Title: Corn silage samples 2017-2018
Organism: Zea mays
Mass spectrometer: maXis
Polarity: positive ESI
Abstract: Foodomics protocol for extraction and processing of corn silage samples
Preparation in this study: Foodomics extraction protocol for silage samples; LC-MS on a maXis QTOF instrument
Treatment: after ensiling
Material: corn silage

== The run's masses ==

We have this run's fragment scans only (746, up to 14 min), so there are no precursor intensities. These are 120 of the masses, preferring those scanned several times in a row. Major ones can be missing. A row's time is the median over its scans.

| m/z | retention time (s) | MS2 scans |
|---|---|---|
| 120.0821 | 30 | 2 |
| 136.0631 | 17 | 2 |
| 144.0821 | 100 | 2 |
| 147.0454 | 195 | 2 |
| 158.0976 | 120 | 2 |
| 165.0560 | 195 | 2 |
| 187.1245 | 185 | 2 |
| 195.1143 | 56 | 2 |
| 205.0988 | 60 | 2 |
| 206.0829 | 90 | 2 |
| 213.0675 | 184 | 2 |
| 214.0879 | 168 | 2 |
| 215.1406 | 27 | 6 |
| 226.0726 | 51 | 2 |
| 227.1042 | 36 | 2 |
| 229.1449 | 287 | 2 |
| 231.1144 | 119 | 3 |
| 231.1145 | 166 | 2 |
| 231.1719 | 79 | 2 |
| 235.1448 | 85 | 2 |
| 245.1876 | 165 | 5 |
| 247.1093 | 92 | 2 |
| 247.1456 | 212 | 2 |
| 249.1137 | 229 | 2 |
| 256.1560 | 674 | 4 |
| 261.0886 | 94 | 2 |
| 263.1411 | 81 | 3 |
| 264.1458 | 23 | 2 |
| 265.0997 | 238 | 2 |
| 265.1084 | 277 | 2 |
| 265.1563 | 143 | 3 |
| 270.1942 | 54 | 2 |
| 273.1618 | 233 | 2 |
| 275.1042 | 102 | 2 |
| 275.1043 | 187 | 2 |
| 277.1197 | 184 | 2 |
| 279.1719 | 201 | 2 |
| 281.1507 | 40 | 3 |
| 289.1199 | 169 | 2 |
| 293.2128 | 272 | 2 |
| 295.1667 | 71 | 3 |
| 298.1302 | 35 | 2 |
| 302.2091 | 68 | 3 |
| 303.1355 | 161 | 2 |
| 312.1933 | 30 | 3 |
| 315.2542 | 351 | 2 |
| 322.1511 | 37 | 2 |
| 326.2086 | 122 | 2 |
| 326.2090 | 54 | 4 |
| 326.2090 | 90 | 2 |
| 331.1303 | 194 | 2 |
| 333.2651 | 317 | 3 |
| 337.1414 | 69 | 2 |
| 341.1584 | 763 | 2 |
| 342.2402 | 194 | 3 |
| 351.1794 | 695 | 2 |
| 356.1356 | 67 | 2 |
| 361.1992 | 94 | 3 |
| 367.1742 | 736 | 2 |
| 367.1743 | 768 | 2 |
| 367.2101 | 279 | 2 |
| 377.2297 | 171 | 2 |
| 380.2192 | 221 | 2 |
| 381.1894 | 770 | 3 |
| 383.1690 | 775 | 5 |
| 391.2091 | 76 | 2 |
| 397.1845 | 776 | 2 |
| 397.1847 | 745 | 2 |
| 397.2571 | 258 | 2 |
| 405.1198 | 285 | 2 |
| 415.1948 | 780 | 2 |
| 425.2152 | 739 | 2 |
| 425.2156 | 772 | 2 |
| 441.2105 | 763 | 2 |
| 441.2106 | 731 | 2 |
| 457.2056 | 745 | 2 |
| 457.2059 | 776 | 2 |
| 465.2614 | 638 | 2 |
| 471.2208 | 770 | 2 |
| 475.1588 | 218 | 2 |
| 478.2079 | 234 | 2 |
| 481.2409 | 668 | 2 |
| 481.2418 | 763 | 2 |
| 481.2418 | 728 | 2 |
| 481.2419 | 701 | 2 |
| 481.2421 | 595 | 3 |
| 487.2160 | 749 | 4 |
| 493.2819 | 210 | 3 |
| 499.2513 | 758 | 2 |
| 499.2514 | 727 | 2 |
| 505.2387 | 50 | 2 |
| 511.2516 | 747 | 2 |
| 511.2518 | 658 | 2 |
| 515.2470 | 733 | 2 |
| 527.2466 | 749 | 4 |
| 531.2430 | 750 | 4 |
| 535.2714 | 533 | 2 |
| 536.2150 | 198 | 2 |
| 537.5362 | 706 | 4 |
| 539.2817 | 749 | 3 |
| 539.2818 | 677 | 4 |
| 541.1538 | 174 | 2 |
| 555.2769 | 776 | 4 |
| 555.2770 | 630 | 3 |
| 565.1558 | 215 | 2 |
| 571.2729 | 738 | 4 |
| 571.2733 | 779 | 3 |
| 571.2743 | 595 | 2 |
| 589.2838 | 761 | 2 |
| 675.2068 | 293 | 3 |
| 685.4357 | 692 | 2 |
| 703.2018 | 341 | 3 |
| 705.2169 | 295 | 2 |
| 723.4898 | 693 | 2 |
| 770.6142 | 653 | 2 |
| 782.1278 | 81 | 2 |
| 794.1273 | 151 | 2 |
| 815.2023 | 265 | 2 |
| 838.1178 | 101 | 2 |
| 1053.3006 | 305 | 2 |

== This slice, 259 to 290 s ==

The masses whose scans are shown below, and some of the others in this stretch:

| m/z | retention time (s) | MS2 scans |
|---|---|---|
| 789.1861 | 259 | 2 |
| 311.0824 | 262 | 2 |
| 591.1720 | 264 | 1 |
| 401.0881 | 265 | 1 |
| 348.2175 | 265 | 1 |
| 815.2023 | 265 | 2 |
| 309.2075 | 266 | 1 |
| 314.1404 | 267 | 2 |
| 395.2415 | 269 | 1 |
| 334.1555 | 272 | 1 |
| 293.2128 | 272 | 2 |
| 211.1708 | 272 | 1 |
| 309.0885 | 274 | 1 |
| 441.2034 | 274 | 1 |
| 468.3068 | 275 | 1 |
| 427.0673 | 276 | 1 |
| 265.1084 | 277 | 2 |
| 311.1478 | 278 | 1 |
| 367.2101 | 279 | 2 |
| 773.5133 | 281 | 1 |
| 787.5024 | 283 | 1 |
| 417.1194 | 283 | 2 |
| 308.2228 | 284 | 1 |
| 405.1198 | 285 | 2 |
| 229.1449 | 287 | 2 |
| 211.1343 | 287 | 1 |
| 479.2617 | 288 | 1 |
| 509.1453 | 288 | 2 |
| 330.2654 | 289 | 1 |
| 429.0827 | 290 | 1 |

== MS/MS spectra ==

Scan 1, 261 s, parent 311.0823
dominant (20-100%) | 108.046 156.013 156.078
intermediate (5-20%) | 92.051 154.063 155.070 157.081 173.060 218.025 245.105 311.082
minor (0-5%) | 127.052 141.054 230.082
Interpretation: Ion formula C12H15N4O4S+; adduct and structure open. Estimated probability 1.00. Class: Benzene and substituted derivatives.
Peak assignments:
m/z 311.082 precursor
m/z 245.105 C12H13N4O2+ loss of H2O2S
m/z 218.025 C6H8N3O4S+ loss of C6H7N
m/z 156.078 C6H10N3O2+ loss of C6H5NO2S
m/z 156.013 C6H6NO2S+ loss of C6H9N3O2
m/z 154.063 C6H8N3O2+ loss of C6H7NO2S
m/z 108.046 C6H6NO+
m/z 92.051 C6H6N+

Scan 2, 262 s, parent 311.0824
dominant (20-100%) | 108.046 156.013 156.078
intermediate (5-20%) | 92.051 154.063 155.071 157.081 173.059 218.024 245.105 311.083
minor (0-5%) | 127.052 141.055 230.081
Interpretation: Ion formula C12H15N4O4S+; adduct and structure open. Estimated probability 1.00. Class: Benzene and substituted derivatives.
Peak assignments:
m/z 311.083 precursor
m/z 245.105 C12H13N4O2+ loss of H2O2S
m/z 156.078 C6H10N3O2+ loss of C6H5NO2S
m/z 156.013 C6H6NO2S+ loss of C6H9N3O2
m/z 155.071 C8H11O3+ loss of C4H4N4OS
m/z 154.063 C6H8N3O2+ loss of C6H7NO2S
m/z 108.046 C6H6NO+
m/z 92.051 C6H6N+

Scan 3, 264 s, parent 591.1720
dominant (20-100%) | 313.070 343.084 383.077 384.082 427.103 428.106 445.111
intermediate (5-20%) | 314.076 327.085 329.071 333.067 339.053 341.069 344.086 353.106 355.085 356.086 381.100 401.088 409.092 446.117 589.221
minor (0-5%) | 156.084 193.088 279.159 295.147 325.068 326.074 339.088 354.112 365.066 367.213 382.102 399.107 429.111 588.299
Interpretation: Level 3: related to the [M+H]+ ion of Cassiaoccidentalin A, CC1OC(c2c(O)cc3oc(-c4ccc(O)cc4)cc(=O)c3c2O)C(OC2OC(C)C(O)C(O)C2O)C(=O)C1O, with +CH2O (+30.0106 Da). So [M+H]+ of C28H30O14. The formula is firmer than the structure.
Peak assignments:
m/z 427.103 C22H19O9+ loss of C6H12O5
m/z 409.092 C22H17O8+ loss of C6H14O6
m/z 401.088 C20H17O9+ loss of C8H14O5
m/z 399.107 C21H19O8+ loss of C7H12O6
m/z 383.077 C20H15O8+
m/z 381.100 C21H17O7+
m/z 365.066 C20H13O7+
m/z 355.085 C19H15O7+
m/z 353.106 C20H17O6+
m/z 343.084 C18H15O7+
m/z 341.069 C18H13O7+
m/z 339.088 C19H15O6+
m/z 339.053 C18H11O7+
m/z 329.071 C17H13O7+

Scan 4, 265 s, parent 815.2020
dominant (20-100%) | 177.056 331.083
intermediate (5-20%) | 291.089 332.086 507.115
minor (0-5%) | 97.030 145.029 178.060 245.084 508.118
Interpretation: COc1cc(-c2cc(=O)c3c(O)cc(OC4OC(C(=O)O)C(O)C(O)C4OC4OC(COC(=O)C=Cc5ccc(O)cc5)C(O)C(O)C4O)cc3o2)cc(OC)c1O or a close isomer (C38H38O20, [M+H]+). Estimated probability 0.91. Class: Flavonoids.
Peak assignments:
m/z 507.115 C23H23O13+
m/z 331.083 C17H15O7+
m/z 291.089 C15H15O6+
m/z 245.084 C14H13O4+
m/z 177.056 C10H9O3+

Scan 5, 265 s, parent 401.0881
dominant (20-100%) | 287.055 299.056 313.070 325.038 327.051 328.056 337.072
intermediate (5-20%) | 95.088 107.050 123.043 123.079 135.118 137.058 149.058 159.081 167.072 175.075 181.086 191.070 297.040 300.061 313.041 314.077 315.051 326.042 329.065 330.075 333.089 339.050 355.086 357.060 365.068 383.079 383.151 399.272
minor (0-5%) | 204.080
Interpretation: Best ion formula, uncertain: C20H17O9+. Estimated probability 0.50.
Peak assignments:
m/z 383.079 C20H15O8+ loss of H2O
m/z 365.068 C20H13O7+ loss of 2 H2O
m/z 355.086 C19H15O7+ loss of CH2O2
m/z 339.050 C18H11O7+ loss of C2H6O2
m/z 337.072 C19H13O6+ loss of CH2O2 + H2O
m/z 327.051 C17H11O7+ loss of C3H6O2
m/z 325.038 C17H9O7+ loss of C3H8O2
m/z 315.051 C16H11O7+ loss of C4H6O2
m/z 313.070 C17H13O6+ loss of C3H4O3
m/z 299.056 C16H11O6+ loss of C4H6O3
m/z 297.040 C16H9O6+ loss of C4H8O3
m/z 287.055 C15H11O6+ loss of C5H6O3
m/z 191.070 C11H11O3+
m/z 167.072 C9H11O3+
m/z 159.081 C11H11O+
m/z 107.050 C7H7O+

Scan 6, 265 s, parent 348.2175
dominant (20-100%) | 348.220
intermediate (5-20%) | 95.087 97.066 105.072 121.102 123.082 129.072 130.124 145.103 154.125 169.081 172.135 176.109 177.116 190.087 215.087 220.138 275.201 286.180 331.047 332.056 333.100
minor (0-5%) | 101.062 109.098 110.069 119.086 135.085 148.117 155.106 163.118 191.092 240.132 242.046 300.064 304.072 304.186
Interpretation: Low-mass fragments fit 129.072 C10H9+, 105.072 C8H9+, 95.087 C7H11+. Formula: undetermined. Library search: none.

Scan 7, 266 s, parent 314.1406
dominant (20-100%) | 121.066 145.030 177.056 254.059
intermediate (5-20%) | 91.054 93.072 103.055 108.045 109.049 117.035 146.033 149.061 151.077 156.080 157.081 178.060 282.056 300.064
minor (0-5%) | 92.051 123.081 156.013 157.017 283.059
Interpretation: [M+H]+ of C18H19NO4. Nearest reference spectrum feruloyltyramine, c1cc(O)ccc1CCNC(=O)C=Cc1ccc(O)c(OC)c1; the fit is partial, so an isomer is as likely.
Peak assignments:
m/z 177.056 C10H9O3+ loss of C8H11NO
m/z 149.061 C9H9O2+ loss of C9H11NO2
m/z 145.030 C9H5O2+ loss of C9H15NO2
m/z 121.066 C8H9O+ loss of C10H11NO3
m/z 117.035 C8H5O+ loss of C10H15NO3
m/z 103.055 C8H7+
m/z 93.072 C7H9+
m/z 91.054 C7H7+

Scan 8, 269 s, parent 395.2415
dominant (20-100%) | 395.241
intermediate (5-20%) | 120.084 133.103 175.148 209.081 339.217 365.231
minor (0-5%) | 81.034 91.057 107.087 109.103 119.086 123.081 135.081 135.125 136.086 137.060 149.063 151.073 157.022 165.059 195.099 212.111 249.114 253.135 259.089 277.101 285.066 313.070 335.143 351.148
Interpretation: Losses from the precursor: CH2O to 365.231. Low-mass fragments fit 109.103 C8H13+, 107.087 C8H11+. Formula: undetermined. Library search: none.

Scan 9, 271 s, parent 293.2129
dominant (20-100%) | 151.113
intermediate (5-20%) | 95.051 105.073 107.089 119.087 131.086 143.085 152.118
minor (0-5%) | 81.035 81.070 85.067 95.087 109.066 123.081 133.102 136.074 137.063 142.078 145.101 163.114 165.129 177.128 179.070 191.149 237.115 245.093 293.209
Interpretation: Ion formula C18H29O3+; adduct and structure open. Estimated probability 0.99.
Possible structures for C18H28O3 [M+H]+ (probability):
FA 18:4+1O, CCC=CCC1C(=O)C=CC1CCCCCCCC(=O)O (0.07)
12,13(S)-EOTrE, CCC=CCC1OC1=CC=CCCCCCCCC(=O)O (0.04)
something else (0.89)
Peak assignments:
m/z 163.114 C11H15O+ loss of C7H14O2
m/z 151.113 C10H15O+ loss of C8H14O2
m/z 145.101 C11H13+ loss of C7H16O3
m/z 133.102 C10H13+ loss of C8H16O3
m/z 131.086 C10H11+ loss of C8H18O3
m/z 119.087 C9H11+ loss of C9H18O3
m/z 95.087 C7H11+ loss of C11H18O3
m/z 95.051 C6H7O+ loss of C12H22O2
m/z 81.070 C6H9+

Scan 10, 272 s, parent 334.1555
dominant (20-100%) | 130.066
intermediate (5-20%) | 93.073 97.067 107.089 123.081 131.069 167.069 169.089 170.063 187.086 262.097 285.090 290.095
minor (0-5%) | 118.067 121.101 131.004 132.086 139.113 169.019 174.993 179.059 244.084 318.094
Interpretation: Low-mass fragments fit 130.066 C9H8N+, 97.067 C6H9O+. Commonly read as 130.066 (indole methylene), though other structures fit. Formula: undetermined. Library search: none.

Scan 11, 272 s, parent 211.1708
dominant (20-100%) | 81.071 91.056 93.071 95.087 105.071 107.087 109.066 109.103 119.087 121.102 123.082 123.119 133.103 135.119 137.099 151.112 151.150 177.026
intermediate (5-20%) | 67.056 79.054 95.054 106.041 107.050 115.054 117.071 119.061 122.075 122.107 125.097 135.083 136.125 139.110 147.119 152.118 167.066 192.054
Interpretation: Ion formula C13H23O2+; adduct and structure open. Estimated probability 1.00.
Peak assignments:
m/z 151.150 C11H19+ loss of C2H4O2
m/z 151.112 C10H15O+ loss of C3H8O
m/z 147.119 C11H15+
m/z 135.119 C10H15+ loss of C3H8O2
m/z 133.103 C10H13+
m/z 125.097 C8H13O+ loss of C5H10O
m/z 123.119 C9H15+ loss of C4H8O2
m/z 123.082 C8H11O+ loss of C5H12O
m/z 121.102 C9H13+ loss of C4H10O2
m/z 109.103 C8H13+ loss of C5H10O2
m/z 109.066 C7H9O+ loss of C6H14O
m/z 107.087 C8H11+ loss of C5H12O2
m/z 107.050 C7H7O+
m/z 105.071 C8H9+
m/z 95.087 C7H11+ loss of C6H12O2
m/z 93.071 C7H9+ loss of C6H14O2
m/z 91.056 C7H7+
m/z 81.071 C6H9+ loss of C7H14O2
m/z 79.054 C6H7+ loss of C7H16O2
m/z 67.056 C5H7+ loss of C8H16O2

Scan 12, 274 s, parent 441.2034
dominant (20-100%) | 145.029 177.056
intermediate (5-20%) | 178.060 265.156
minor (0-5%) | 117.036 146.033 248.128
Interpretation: Tentative: Diferuloyl putrescine (C24H28N2O6, [M+H]+), c1cc(O)c(OC)cc1C=CC(=O)NCCCCNC(=O)C=Cc1ccc(O)c(OC)c1, or a close isomer.
Peak assignments:
m/z 265.156 C14H21N2O3+ loss of C10H8O3
m/z 177.056 C10H9O3+
m/z 145.029 C9H5O2+
m/z 117.036 C8H5O+

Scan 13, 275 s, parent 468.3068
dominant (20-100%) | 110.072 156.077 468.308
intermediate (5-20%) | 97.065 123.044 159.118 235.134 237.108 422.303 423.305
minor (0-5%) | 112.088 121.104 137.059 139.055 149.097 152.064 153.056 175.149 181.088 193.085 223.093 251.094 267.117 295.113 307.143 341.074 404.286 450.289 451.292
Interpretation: Losses from the precursor: CH2O2 to 422.303. Ranked ion formulas (unconfirmed): C24H42N3O6+, score 0.12. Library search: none.

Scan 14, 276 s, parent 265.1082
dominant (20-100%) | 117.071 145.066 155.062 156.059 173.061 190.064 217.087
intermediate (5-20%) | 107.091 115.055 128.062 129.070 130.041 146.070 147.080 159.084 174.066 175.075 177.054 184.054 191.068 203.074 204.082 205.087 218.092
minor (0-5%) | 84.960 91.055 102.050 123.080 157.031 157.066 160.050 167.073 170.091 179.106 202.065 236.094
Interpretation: Ion formula C14H17O5+; adduct and structure open. Estimated probability 0.97.
Possible structures (probability):
COC(=O)C=CC=Cc1cc(OC)c(O)c(OC)c1 as [M+H]+ (0.06)
COc1cc(C2OCC3C(O)OCC23)cc(OC)c1O as [M+H-H2O]+ (0.05)
something else (0.89)
Peak assignments:
m/z 217.087 C13H13O3+ loss of CH4O2
m/z 205.087 C12H13O3+ loss of C2H4O2
m/z 203.074 C12H11O3+ loss of C2H6O2
m/z 173.061 C11H9O2+ loss of C3H8O3
m/z 145.066 C10H9O+ loss of C4H8O4
m/z 129.070 C10H9+ loss of C4H8O5
m/z 117.071 C9H9+ loss of C5H8O5
m/z 115.055 C9H7+ loss of C5H10O5
m/z 91.055 C7H7+ loss of C7H10O5

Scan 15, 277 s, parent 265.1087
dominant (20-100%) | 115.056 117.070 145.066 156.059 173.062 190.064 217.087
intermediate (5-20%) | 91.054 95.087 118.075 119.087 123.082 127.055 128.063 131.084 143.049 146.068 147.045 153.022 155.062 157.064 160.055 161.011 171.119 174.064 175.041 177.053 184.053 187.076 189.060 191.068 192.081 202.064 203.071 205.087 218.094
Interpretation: Ion formula C14H17O5+; adduct and structure open. Estimated probability 0.97.
Peak assignments:
m/z 217.087 C13H13O3+ loss of CH4O2
m/z 205.087 C12H13O3+ loss of C2H4O2
m/z 203.071 C12H11O3+ loss of C2H6O2
m/z 187.076 C12H11O2+ loss of C2H6O3
m/z 175.041 C10H7O3+ loss of C4H10O2
m/z 173.062 C11H9O2+ loss of C3H8O3
m/z 147.045 C9H7O2+ loss of C5H10O3
m/z 145.066 C10H9O+ loss of C4H8O4
m/z 143.049 C10H7O+ loss of C4H10O4
m/z 127.055 C10H7+ loss of C4H10O5
m/z 123.082 C8H11O+ loss of C6H6O4
m/z 119.087 C9H11+ loss of C5H6O5
m/z 117.070 C9H9+ loss of C5H8O5
m/z 115.056 C9H7+ loss of C5H10O5
m/z 95.087 C7H11+ loss of C7H6O5
m/z 91.054 C7H7+ loss of C7H10O5

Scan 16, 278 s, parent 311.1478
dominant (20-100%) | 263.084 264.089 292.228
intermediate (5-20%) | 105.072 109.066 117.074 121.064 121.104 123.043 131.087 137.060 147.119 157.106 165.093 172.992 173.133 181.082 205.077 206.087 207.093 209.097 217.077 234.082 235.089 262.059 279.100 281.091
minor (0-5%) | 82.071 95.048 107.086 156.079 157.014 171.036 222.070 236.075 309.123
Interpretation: Low-mass fragments fit 147.119 C11H15+, 131.087 C10H11+, 121.104 C9H13+, 105.072 C8H9+. Formula: undetermined. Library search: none.

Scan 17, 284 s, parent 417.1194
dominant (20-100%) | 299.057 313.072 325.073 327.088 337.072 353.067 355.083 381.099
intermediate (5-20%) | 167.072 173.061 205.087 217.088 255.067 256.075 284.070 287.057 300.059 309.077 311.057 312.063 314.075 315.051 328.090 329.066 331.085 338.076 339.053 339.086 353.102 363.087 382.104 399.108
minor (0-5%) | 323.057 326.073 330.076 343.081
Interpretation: Likely formula C21H20O9 ([M+H]+, ion C21H21O9+). Estimated probability 0.96.
Possible structures for C21H20O9 [M+H]+ (probability):
CC1OC(c2c(O)cc(O)c3c(=O)cc(-c4ccc(O)c(O)c4)oc23)CC(O)C1O (0.12)
CC1OC(c2c(O)cc3oc(-c4ccc(O)c(O)c4)cc(=O)c3c2O)CC(O)C1O (0.04)
something else (0.84)
Peak assignments:
m/z 399.108 C21H19O8+ loss of H2O
m/z 381.099 C21H17O7+ loss of 2 H2O
m/z 363.087 C21H15O6+ loss of 3 H2O
m/z 355.083 C19H15O7+ loss of C2H6O2
m/z 353.102 C20H17O6+ loss of CH2O2 + H2O
m/z 353.067 C19H13O7+
m/z 343.081 C18H15O7+ loss of C3H6O2
m/z 339.053 C18H11O7+
m/z 337.072 C19H13O6+
m/z 331.085 C17H15O7+ loss of C4H6O2
m/z 329.066 C17H13O7+ loss of C4H8O2
m/z 327.088 C18H15O6+ loss of C3H6O3
m/z 325.073 C18H13O6+ loss of C3H8O3
m/z 323.057 C18H11O6+
m/z 315.051 C16H11O7+ loss of C5H10O2
m/z 313.072 C17H13O6+ loss of C4H8O3
m/z 311.057 C17H11O6+ loss of C4H10O3
m/z 309.077 C18H13O5+ loss of C3H8O4
m/z 299.057 C16H11O6+ loss of C5H10O3
m/z 287.057 C15H11O6+ loss of C6H10O3
m/z 255.067 C15H11O4+ loss of C6H10O5
m/z 217.088 C13H13O3+
m/z 205.087 C12H13O3+
m/z 173.061 C11H9O2+
m/z 167.072 C9H11O3+

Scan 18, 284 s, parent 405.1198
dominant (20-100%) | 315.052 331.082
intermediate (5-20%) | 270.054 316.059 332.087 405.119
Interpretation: Likely formula C20H20O9 ([M+H]+, ion C20H21O9+). Estimated probability 0.91.
Peak assignments:
m/z 405.119 precursor
m/z 331.082 C17H15O7+ loss of C3H6O2
m/z 315.052 C16H11O7+ loss of C4H10O2

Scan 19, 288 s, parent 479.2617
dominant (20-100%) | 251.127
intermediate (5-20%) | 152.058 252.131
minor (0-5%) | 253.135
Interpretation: A weak lead: FA 12:2;O2, C12H20O4, [2M+Na]+. This ion alone may not settle the call. Estimated probability 0.68.
Peak assignments:
m/z 251.127 C12H20NaO4+

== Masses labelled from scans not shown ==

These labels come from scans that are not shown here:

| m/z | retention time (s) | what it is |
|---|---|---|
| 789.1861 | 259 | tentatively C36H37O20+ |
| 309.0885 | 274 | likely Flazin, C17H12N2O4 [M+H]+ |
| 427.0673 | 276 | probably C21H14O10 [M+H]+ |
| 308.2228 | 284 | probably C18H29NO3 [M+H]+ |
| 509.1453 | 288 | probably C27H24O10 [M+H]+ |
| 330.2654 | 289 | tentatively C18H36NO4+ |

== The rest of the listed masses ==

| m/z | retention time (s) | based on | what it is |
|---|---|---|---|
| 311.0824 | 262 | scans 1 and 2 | C12H15N4O4S+ |
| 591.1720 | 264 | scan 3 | probably C28H30O14 [M+H]+ |
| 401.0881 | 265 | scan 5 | tentatively C20H17O9+ |
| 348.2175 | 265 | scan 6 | unknown |
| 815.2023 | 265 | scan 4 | COc1cc(-c2cc(=O)c3c(O)cc(OC4OC(C(=O)O)C(O)C(O)C4OC4OC(COC(=O)C=Cc5ccc(O)cc5)C(O)C(O)C4O)cc3o2)cc(OC)c1O or an isomer, C38H38O20 [M+H]+ |
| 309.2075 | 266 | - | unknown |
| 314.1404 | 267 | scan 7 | tentatively feruloyltyramine or an isomer, C18H19NO4 [M+H]+ |
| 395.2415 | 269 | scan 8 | unknown |
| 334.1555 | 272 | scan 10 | unknown |
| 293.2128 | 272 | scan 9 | C18H29O3+ |
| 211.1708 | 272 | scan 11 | C13H23O2+ |
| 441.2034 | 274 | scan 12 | tentatively Diferuloyl putrescine or an isomer, C24H28N2O6 [M+H]+ |
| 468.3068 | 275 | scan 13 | unknown |
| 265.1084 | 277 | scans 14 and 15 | C14H17O5+ |
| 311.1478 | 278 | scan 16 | unknown |
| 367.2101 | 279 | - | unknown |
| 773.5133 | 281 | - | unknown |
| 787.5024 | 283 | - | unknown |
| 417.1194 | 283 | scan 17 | probably C21H20O9 [M+H]+ |
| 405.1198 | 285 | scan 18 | probably C20H20O9 [M+H]+ |
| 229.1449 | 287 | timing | probably [M+H]+ of the molecule that gives 479.2617 (tentatively FA 12:2;O2) |
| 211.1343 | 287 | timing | probably [M+H-H2O]+ of the molecule that gives 479.2617 (tentatively FA 12:2;O2) |
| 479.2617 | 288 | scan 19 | tentatively FA 12:2;O2, C12H20O4 [2M+Na]+ |
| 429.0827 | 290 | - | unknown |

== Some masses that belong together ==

- At 288 s, 3 masses probably come from one molecule, tentatively FA 12:2;O2 (C12H20O4): 479.2617 [2M+Na]+, 229.1449 [M+H]+ and 211.1343 [M+H-H2O]+.